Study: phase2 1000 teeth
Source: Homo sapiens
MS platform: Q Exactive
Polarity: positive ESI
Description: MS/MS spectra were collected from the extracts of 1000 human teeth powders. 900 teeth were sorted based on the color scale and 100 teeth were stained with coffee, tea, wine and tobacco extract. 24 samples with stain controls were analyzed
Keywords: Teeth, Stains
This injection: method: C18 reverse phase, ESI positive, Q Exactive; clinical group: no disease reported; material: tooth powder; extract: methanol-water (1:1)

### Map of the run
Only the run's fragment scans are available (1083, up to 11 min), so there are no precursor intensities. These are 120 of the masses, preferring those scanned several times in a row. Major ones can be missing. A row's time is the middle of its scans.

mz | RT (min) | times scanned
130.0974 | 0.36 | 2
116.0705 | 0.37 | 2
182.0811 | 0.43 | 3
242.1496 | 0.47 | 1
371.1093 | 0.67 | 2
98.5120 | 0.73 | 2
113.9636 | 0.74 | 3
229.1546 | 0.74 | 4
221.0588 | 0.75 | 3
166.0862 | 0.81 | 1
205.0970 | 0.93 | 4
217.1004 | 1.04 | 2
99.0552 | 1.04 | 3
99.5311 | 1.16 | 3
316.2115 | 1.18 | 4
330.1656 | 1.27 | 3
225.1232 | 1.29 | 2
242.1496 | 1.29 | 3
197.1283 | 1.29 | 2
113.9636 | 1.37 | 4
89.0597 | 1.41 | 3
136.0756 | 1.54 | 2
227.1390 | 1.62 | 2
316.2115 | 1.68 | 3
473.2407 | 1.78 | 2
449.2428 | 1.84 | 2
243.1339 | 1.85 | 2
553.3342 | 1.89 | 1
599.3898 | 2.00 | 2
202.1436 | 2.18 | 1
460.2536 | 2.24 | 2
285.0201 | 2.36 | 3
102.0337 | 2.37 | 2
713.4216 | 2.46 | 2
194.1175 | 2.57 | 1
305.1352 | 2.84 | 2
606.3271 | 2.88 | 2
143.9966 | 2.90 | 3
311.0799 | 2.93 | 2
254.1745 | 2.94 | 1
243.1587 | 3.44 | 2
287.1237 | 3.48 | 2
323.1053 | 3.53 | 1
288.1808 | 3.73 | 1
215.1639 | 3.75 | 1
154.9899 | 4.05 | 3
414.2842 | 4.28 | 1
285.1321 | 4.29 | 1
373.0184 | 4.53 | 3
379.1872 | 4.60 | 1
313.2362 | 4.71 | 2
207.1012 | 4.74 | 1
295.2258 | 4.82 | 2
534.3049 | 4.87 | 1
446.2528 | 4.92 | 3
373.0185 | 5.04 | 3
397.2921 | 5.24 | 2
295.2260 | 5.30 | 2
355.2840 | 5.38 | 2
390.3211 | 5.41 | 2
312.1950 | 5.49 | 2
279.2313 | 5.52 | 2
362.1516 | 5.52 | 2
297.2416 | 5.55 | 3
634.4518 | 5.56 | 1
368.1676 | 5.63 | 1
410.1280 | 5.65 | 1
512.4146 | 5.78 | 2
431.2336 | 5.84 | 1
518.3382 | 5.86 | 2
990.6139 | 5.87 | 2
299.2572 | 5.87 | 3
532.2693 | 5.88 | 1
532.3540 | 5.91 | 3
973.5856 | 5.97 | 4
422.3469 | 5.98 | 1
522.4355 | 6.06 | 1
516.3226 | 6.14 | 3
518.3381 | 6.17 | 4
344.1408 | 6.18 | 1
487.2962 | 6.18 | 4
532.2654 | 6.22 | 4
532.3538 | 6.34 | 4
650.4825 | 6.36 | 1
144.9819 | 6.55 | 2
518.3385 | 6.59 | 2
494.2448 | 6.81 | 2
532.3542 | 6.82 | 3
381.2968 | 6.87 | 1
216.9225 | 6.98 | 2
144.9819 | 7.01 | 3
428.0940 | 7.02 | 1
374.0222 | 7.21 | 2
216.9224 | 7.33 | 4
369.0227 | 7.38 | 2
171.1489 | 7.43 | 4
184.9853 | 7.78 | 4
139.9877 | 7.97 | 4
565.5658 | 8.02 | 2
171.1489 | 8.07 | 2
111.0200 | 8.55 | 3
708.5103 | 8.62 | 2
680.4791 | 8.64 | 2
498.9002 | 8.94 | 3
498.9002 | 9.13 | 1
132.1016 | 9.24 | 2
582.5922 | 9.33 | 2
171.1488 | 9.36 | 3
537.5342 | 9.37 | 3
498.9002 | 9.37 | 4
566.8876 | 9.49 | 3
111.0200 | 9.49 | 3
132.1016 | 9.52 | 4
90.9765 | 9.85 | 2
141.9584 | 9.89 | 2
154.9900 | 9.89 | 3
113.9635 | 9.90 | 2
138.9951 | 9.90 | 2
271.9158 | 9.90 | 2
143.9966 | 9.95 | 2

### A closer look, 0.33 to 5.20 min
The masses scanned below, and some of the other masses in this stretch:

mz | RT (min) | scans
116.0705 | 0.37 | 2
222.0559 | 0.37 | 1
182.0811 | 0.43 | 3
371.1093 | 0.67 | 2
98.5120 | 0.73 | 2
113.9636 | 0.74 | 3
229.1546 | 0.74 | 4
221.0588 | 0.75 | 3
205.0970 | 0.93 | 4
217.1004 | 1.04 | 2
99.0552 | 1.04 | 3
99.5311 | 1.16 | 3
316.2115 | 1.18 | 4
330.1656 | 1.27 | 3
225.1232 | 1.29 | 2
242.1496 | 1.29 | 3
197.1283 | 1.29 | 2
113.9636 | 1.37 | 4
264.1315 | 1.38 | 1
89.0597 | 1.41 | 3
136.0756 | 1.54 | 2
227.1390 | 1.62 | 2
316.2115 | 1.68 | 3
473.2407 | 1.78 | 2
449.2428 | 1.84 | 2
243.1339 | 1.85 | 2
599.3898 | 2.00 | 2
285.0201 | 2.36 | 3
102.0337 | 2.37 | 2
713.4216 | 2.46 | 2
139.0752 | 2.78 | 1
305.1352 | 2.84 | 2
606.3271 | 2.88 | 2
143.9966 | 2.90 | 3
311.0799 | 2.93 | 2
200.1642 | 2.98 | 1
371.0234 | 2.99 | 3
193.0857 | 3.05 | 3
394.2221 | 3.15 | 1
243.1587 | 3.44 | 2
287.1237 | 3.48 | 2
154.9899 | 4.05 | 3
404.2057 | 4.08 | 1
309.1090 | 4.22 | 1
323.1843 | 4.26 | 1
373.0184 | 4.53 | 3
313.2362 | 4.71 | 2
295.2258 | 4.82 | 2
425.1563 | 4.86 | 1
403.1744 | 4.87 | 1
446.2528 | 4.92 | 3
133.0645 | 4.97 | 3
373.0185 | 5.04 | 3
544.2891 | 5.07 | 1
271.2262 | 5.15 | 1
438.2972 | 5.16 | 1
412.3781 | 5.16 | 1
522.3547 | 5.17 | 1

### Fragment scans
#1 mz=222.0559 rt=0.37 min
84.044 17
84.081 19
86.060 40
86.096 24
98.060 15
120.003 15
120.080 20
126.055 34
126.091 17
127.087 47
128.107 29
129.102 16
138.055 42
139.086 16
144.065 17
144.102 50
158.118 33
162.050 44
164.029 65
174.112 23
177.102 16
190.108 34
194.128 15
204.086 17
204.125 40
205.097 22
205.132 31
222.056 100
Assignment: The ion is C9H13NNaO2S+. This ion alone may not settle the call.

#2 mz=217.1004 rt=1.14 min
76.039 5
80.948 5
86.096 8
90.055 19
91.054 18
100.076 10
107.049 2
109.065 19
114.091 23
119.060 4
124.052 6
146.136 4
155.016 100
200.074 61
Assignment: Ion C9H17N2O2S+, likely [M+NH4]+ of C9H13NO2S; structure open. (p = 0.88). Likely class: Benzene and substituted derivatives.
Ranked candidates for C9H13NO2S [M+NH4]+:
  N-Ethyl-o-toluenesulfonamide, CCNS(=O)(=O)c1ccccc1C, p=0.49
  Ethyl tosylamide, CCNS(=O)(=O)c1ccc(C)cc1, p=0.17
  N1,N1,4-trimethylbenzene-1-sulfonamide, Cc1ccc(S(=O)(=O)N(C)C)cc1, p=0.08
  N,N,2-trimethylbenzenesulfonamide, Cc1ccccc1S(=O)(=O)N(C)C, p=0.05
  other, p=0.21
Fragment ions:
  m/z 76.039 C2H6NO2+ (loss of C7H11NS)
  m/z 86.096 C5H12N+ (loss of C4H5NO2S)
  m/z 90.055 C3H8NO2+ (loss of C6H9NS)
  m/z 91.054 C7H7+
  m/z 100.076 C5H10NO+ (loss of C4H7NOS)
  m/z 109.065 C7H9O+ (loss of C2H8N2OS)
  m/z 114.091 C6H12NO+ (loss of C3H5NOS)
  m/z 119.060 C7H7N2+
  m/z 200.074 C9H14NO2S+ (loss of NH3)

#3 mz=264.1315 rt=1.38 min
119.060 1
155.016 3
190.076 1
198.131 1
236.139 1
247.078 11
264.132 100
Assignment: The ion is C11H19N3NaO3+. This ion alone may not settle the call.

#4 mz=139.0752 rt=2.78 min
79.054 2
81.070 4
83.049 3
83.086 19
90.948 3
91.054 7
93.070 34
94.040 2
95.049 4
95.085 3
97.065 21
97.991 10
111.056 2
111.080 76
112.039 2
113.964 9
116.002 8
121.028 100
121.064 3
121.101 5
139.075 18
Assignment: The ion is C8H11O2+. (p = 1.00).
Fragment ions:
  m/z 81.070 C6H9+ (loss of C2H2O2)
  m/z 83.086 C6H11+ (loss of C2O2)
  m/z 91.054 C7H7+ (loss of CH4O2)
  m/z 93.070 C7H9+ (loss of CH2O2)
  m/z 97.065 C6H9O+ (loss of C2H2O)
  m/z 111.080 C7H11O+ (loss of CO)
  m/z 139.075 precursor

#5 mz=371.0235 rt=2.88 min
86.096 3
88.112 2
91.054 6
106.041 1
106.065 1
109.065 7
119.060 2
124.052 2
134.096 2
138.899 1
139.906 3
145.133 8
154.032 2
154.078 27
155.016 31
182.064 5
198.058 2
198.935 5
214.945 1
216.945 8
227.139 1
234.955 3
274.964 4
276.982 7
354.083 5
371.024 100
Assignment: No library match. No formula scored well. By mass alone: 145.133 C7H17N2O+, 134.096 C9H12N+, 119.060 C7H7N2+, 109.065 C7H9O+, 91.054 C7H7+, 88.112 C5H14N+, 86.096 C5H12N+.

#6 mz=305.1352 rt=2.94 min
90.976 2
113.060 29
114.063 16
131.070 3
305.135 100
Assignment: The ion is C15H22NaO5+. (p = 0.99).
Fragment ions:
  m/z 113.060 C6H9O2+ (loss of C9H13NaO3)
  m/z 131.070 C6H11O3+ (loss of C9H11NaO2)
  m/z 305.135 precursor

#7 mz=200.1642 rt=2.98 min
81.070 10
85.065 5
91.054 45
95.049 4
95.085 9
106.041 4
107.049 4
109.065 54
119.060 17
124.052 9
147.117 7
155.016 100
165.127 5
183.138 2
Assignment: Tentative composition C11H22NO2+. Much of the strong signal is not assigned to this ion.

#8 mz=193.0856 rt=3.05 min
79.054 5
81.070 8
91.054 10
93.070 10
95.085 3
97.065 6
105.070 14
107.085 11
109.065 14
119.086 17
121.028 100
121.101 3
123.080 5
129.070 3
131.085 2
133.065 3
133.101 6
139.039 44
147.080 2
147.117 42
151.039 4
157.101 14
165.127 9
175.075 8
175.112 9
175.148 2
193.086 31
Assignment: Ion C11H13O3+, likely [M+H-H2O]+ of C11H14O4; structure open. A better scan would help confirm this. (p = 0.72).
Ranked candidates for C11H14O4 [M+H-H2O]+:
  Sinapyl alcohol, COc1cc(C=CCO)cc(OC)c1O, p=0.13
  other, p=0.87
Fragment ions:
  m/z 79.054 C6H7+ (loss of C5H6O3)
  m/z 81.070 C6H9+ (loss of C5H4O3)
  m/z 91.054 C7H7+ (loss of C4H6O3)
  m/z 93.070 C7H9+ (loss of C4H4O3)
  m/z 97.065 C6H9O+ (loss of C5H4O2)
  m/z 105.070 C8H9+ (loss of C3H4O3)
  m/z 107.085 C8H11+ (loss of C3H2O3)
  m/z 109.065 C7H9O+ (loss of C4H4O2)
  m/z 119.086 C9H11+ (loss of C2H2O3)
  m/z 121.028 C7H5O2+ (loss of C4H8O)
  m/z 123.080 C8H11O+ (loss of C3H2O2)
  m/z 139.039 C7H7O3+ (loss of C4H6)
  m/z 151.039 C8H7O3+ (loss of C3H6)
  m/z 175.075 C11H11O2+ (loss of H2O)
  m/z 193.086 precursor

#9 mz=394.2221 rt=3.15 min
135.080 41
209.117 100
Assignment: Bisphenol A bis(2,3-dihydroxypropyl) ether, CC(C)(c1ccc(OCC(O)CO)cc1)c1ccc(OCC(O)CO)cc1; C21H28O6, [M+NH4]+. No standard was run. (p = 0.91). Likely class: Benzene and substituted derivatives.
Ranked candidates for C21H28O6 [M+NH4]+:
  Bisphenol A bis(2,3-dihydroxypropyl) ether, CC(C)(c1ccc(OCC(O)CO)cc1)c1ccc(OCC(O)CO)cc1, p=0.91
  other, p=0.09
Fragment ions:
  m/z 135.080 C9H11O+
  m/z 209.117 C12H17O3+ (*C(C)(C)c1ccc(OCC(O)CO)cc1)

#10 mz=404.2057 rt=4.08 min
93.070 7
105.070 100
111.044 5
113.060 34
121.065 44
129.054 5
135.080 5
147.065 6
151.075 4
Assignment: Ion C22H30NO6+, likely [M+NH4]+ of C22H26O6; structure open. (p = 0.94).
Ranked candidates for C22H26O6 [M+NH4]+:
  Cc1ccc(C2OC3COC(c4ccc(C)cc4)OC3C(C(O)CO)O2)cc1, p=0.47
  Cc1ccc(C2OCC(C(O)C(O)C3COC(c4ccc(C)cc4)O3)O2)cc1, p=0.09
  Cc1ccccc1C1OC2COC(c3ccccc3C)OC2C(C(O)CO)O1, p=0.04
  Cc1ccc(C2OCC(C3OC(c4ccc(C)cc4)OC3C(O)CO)O2)cc1, p=0.03
  other, p=0.37
Fragment ions:
  m/z 93.070 C7H9+
  m/z 105.070 C8H9+
  m/z 111.044 C6H7O2+
  m/z 113.060 C6H9O2+
  m/z 121.065 C8H9O+
  m/z 129.054 C6H9O3+
  m/z 135.080 C9H11O+
  m/z 147.065 C6H11O4+

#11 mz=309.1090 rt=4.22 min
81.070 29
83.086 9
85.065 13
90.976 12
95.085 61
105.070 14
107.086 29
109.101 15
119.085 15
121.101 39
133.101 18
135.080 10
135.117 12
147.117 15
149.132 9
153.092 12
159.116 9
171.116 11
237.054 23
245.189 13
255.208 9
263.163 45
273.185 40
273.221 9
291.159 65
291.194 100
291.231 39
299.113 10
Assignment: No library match. No formula scored well. By mass alone: 171.116 C13H15+, 149.132 C11H17+, 147.117 C11H15+, 135.117 C10H15+, 135.080 C9H11O+, 133.101 C10H13+, 121.101 C9H13+, 119.085 C9H11+, 109.101 C8H13+, 107.086 C8H11+, 105.070 C8H9+, 95.085 C7H11+, 85.065 C5H9O+, 83.086 C6H11+, 81.070 C6H9+.

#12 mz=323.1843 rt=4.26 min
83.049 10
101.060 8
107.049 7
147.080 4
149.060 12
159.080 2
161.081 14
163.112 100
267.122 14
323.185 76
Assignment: Tentative composition C18H27O5+. (p = 0.60).
Fragment ions:
  m/z 83.049 C5H7O+
  m/z 101.060 C5H9O2+
  m/z 107.049 C7H7O+
  m/z 149.060 C9H9O2+ (loss of C9H18O3)
  m/z 161.081 C7H13O4+ (loss of C11H14O)
  m/z 163.112 C11H15O+ (loss of C7H12O4)
  m/z 267.122 C14H19O5+ (loss of C4H8)
  m/z 323.185 precursor

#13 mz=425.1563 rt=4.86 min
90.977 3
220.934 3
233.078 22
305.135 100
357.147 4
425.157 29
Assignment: Ion C22H26NaO7+, likely [M+Na]+ of C22H26O7; structure open. (p = 0.91). Likely class: Benzene and substituted derivatives.
Fragment ions:
  m/z 233.078 C11H14NaO4+ (loss of C11H12O3)
  m/z 305.135 C15H22NaO5+ (loss of C7H4O2)
  m/z 425.157 precursor

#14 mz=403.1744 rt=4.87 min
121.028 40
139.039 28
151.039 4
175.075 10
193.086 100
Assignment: Appears at about the same time as scan 13, and together they fit one molecule, C22H26O7, as [M+Na]+ there and [M+H]+ here. The ion is then C22H27O7+.
Fragment ions:
  m/z 121.028 C7H5O2+
  m/z 139.039 C7H7O3+
  m/z 175.075 C11H11O2+
  m/z 193.086 C11H13O3+

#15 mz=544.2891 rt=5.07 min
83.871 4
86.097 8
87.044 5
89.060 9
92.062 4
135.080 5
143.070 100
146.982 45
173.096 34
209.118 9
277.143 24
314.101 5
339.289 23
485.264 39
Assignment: Ion C30H42NO8+, likely [M+NH4]+ of C30H38O8; structure open. (p = 0.95). Likely class: Benzene and substituted derivatives.
Fragment ions:
  m/z 87.044 C4H7O2+
  m/z 135.080 C9H11O+
  m/z 143.070 C7H11O3+
  m/z 173.096 C12H13O+
  m/z 209.118 C12H17O3+
  m/z 277.143 C16H21O4+
  m/z 314.101 C17H16NO5+

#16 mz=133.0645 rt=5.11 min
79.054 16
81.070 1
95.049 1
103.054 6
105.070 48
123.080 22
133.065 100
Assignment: The ion is C9H9O+. (p = 1.00). Likely class: Benzene and substituted derivatives.
Fragment ions:
  m/z 79.054 C6H7+ (loss of C3H2O)
  m/z 103.054 C8H7+ (loss of CH2O)
  m/z 105.070 C8H9+ (loss of CO)
  m/z 133.065 precursor

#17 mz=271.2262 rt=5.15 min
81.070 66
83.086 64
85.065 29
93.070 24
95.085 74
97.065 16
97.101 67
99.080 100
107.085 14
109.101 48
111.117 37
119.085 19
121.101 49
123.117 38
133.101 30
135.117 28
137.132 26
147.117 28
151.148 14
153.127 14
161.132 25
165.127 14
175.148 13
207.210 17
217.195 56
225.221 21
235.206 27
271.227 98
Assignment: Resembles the [M+H]+ spectrum of 12-Hydroxy lauric acid (O=C(O)CCCCCCCCCCCO, m/z 217.1798); the precursor differs by +C4H6. That gives C16H30O3 ([M+H]+). The scaffold is a hypothesis.
Fragment ions:
  m/z 81.070 C6H9+ (loss of C10H22O3)
  m/z 83.086 C6H11+ (loss of C10H20O3)
  m/z 85.065 C5H9O+ (loss of C11H22O2)
  m/z 93.070 C7H9+
  m/z 95.085 C7H11+ (loss of C9H20O3)
  m/z 97.065 C6H9O+ (loss of C10H22O2)
  m/z 97.101 C7H13+ (loss of C9H18O3)
  m/z 99.080 C6H11O+ (loss of C10H20O2)
  m/z 107.085 C8H11+
  m/z 109.101 C8H13+ (loss of C8H18O3)
  m/z 111.117 C8H15+ (loss of C8H16O3)
  m/z 121.101 C9H13+
  m/z 123.117 C9H15+ (loss of C7H16O3)
  m/z 133.101 C10H13+
  m/z 135.117 C10H15+
  m/z 137.132 C10H17+ (loss of C6H14O3)
  m/z 147.117 C11H15+
  m/z 151.148 C11H19+ (loss of C5H12O3)
  m/z 153.127 C10H17O+ (loss of C6H14O2)
  m/z 175.148 C13H19+
  m/z 217.195 C16H25+ (loss of 3 H2O)
  m/z 235.206 C16H27O+ (loss of 2 H2O)
  m/z 271.227 precursor

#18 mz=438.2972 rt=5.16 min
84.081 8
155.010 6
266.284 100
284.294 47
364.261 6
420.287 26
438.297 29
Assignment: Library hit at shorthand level: LPE O-16:1 | C21H44NO6P | [M+H]+. Belongs to ether lysophosphatidylethanolamine.
Fragment ions:
  m/z 84.081 C5H10N+
  m/z 155.010 C3H8O5P+
  m/z 266.284 C18H36N+ (loss of C3H9O6P)
  m/z 284.294 C18H38NO+ (loss of C3H7O5P)
  m/z 364.261 C18H39NO4P+ (loss of C3H6O2)
  m/z 420.287 C21H43NO5P+ (loss of H2O)
  m/z 438.297 precursor

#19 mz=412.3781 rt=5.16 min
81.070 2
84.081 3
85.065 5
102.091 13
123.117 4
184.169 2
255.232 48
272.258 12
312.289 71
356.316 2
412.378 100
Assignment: Ion C25H50NO3+, likely [M+H]+ of C25H49NO3; structure open. (p = 0.90). Likely class: Fatty Acyls.
Ranked candidates for C25H49NO3 [M+H]+:
  CCCCCCCCCCCCCC(=O)OCCN1C(C)(C)CC(O)CC1(C)C (in silico), p=0.18
  other, p=0.82
Fragment ions:
  m/z 85.065 C5H9O+
  m/z 102.091 C5H12NO+
  m/z 123.117 C9H15+
  m/z 255.232 C16H31O2+ (loss of C9H19NO)
  m/z 272.258 C16H34NO2+ (loss of C9H16O)
  m/z 312.289 C19H38NO2+ (loss of C6H12O)
  m/z 412.378 precursor

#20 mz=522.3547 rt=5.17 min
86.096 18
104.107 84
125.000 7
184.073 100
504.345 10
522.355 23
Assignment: Fragments are those of a lysophosphatidylcholine. Mass fits LPC 18:1, C26H52NO7P, as [M+H]+.
Fragment ions:
  m/z 86.096 C5H12N+
  m/z 104.107 C5H14NO+
  m/z 125.000 C2H6O4P+
  m/z 184.073 C5H15NO4P+
  m/z 504.345 C26H51NO6P+ (loss of H2O)
  m/z 522.355 precursor

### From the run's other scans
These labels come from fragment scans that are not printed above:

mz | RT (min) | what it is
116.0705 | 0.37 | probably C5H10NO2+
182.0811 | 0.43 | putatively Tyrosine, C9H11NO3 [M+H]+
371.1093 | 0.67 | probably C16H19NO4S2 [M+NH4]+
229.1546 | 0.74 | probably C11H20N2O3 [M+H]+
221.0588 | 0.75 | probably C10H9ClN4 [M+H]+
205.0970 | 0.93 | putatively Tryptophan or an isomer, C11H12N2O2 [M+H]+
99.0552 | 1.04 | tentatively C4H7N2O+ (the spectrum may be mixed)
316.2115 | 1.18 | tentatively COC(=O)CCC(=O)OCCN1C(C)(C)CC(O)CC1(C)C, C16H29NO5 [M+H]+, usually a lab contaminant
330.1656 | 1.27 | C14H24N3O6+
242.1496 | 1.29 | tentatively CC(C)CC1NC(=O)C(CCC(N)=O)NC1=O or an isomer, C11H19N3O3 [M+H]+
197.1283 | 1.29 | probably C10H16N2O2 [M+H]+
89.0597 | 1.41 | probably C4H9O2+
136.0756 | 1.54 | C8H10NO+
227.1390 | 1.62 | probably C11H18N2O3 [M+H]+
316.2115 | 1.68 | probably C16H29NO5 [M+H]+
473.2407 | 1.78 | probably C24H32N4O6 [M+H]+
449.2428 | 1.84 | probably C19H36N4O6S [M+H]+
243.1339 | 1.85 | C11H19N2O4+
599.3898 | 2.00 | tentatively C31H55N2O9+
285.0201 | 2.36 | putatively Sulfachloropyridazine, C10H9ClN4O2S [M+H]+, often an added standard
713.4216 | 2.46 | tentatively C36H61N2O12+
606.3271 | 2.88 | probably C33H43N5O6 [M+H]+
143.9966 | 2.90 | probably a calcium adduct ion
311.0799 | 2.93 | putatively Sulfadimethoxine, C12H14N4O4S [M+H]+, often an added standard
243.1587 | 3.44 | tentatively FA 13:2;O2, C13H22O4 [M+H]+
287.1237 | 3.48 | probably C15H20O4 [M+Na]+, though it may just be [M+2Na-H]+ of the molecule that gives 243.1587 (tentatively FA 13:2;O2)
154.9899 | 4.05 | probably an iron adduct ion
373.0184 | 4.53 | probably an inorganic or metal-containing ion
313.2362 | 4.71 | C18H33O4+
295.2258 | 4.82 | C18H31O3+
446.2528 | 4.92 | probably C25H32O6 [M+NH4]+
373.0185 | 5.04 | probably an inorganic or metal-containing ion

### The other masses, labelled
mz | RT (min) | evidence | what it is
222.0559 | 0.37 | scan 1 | probably C9H13NNaO2S+
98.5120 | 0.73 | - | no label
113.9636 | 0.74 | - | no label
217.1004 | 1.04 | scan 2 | probably C9H13NO2S [M+NH4]+
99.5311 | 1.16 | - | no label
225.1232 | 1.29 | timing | probably [M+H-NH3]+ of the molecule that gives 242.1496 (tentatively CC(C)CC1NC(=O)C(CCC(N)=O)NC1=O or an isomer)
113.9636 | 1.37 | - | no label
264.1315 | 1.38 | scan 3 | probably C11H19N3NaO3+
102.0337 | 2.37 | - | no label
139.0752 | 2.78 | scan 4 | C8H11O2+
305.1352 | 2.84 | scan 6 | C15H22NaO5+
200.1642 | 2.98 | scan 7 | tentatively C11H22NO2+ (the spectrum may be mixed)
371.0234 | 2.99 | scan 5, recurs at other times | no label (perhaps background, or a peak's tail)
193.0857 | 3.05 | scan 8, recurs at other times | probably C11H14O4 [M+H-H2O]+ (perhaps background, or a peak's tail)
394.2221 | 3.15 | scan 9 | Bisphenol A bis(2,3-dihydroxypropyl) ether, C21H28O6 [M+NH4]+, usually a lab contaminant
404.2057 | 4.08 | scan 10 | probably C22H26O6 [M+NH4]+
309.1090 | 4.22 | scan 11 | no label
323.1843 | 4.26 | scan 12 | tentatively C18H27O5+
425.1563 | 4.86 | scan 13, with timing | probably [M+Na]+ of the molecule that gives 403.1744 (C22H26O7)
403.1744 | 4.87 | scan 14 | probably C22H26O7 [M+H]+
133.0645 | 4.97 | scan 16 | C9H9O+
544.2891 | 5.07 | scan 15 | probably C30H38O8 [M+NH4]+
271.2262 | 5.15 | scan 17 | probably C16H30O3 [M+H]+
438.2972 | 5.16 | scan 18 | putatively LPE O-16:1, C21H44NO6P [M+H]+
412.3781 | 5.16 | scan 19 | probably C25H49NO3 [M+H]+
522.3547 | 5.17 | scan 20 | LPC 18:1, C26H52NO7P [M+H]+

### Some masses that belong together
- At 1.29 min, 2 masses probably come from one molecule, tentatively CC(C)CC1NC(=O)C(CCC(N)=O)NC1=O or an isomer (C11H19N3O3): 242.1496 [M+H]+ and 225.1232 [M+H-NH3]+.
- At 4.87 min, 2 masses probably come from one molecule, C22H26O7: 403.1744 [M+H]+ and 425.1563 [M+Na]+.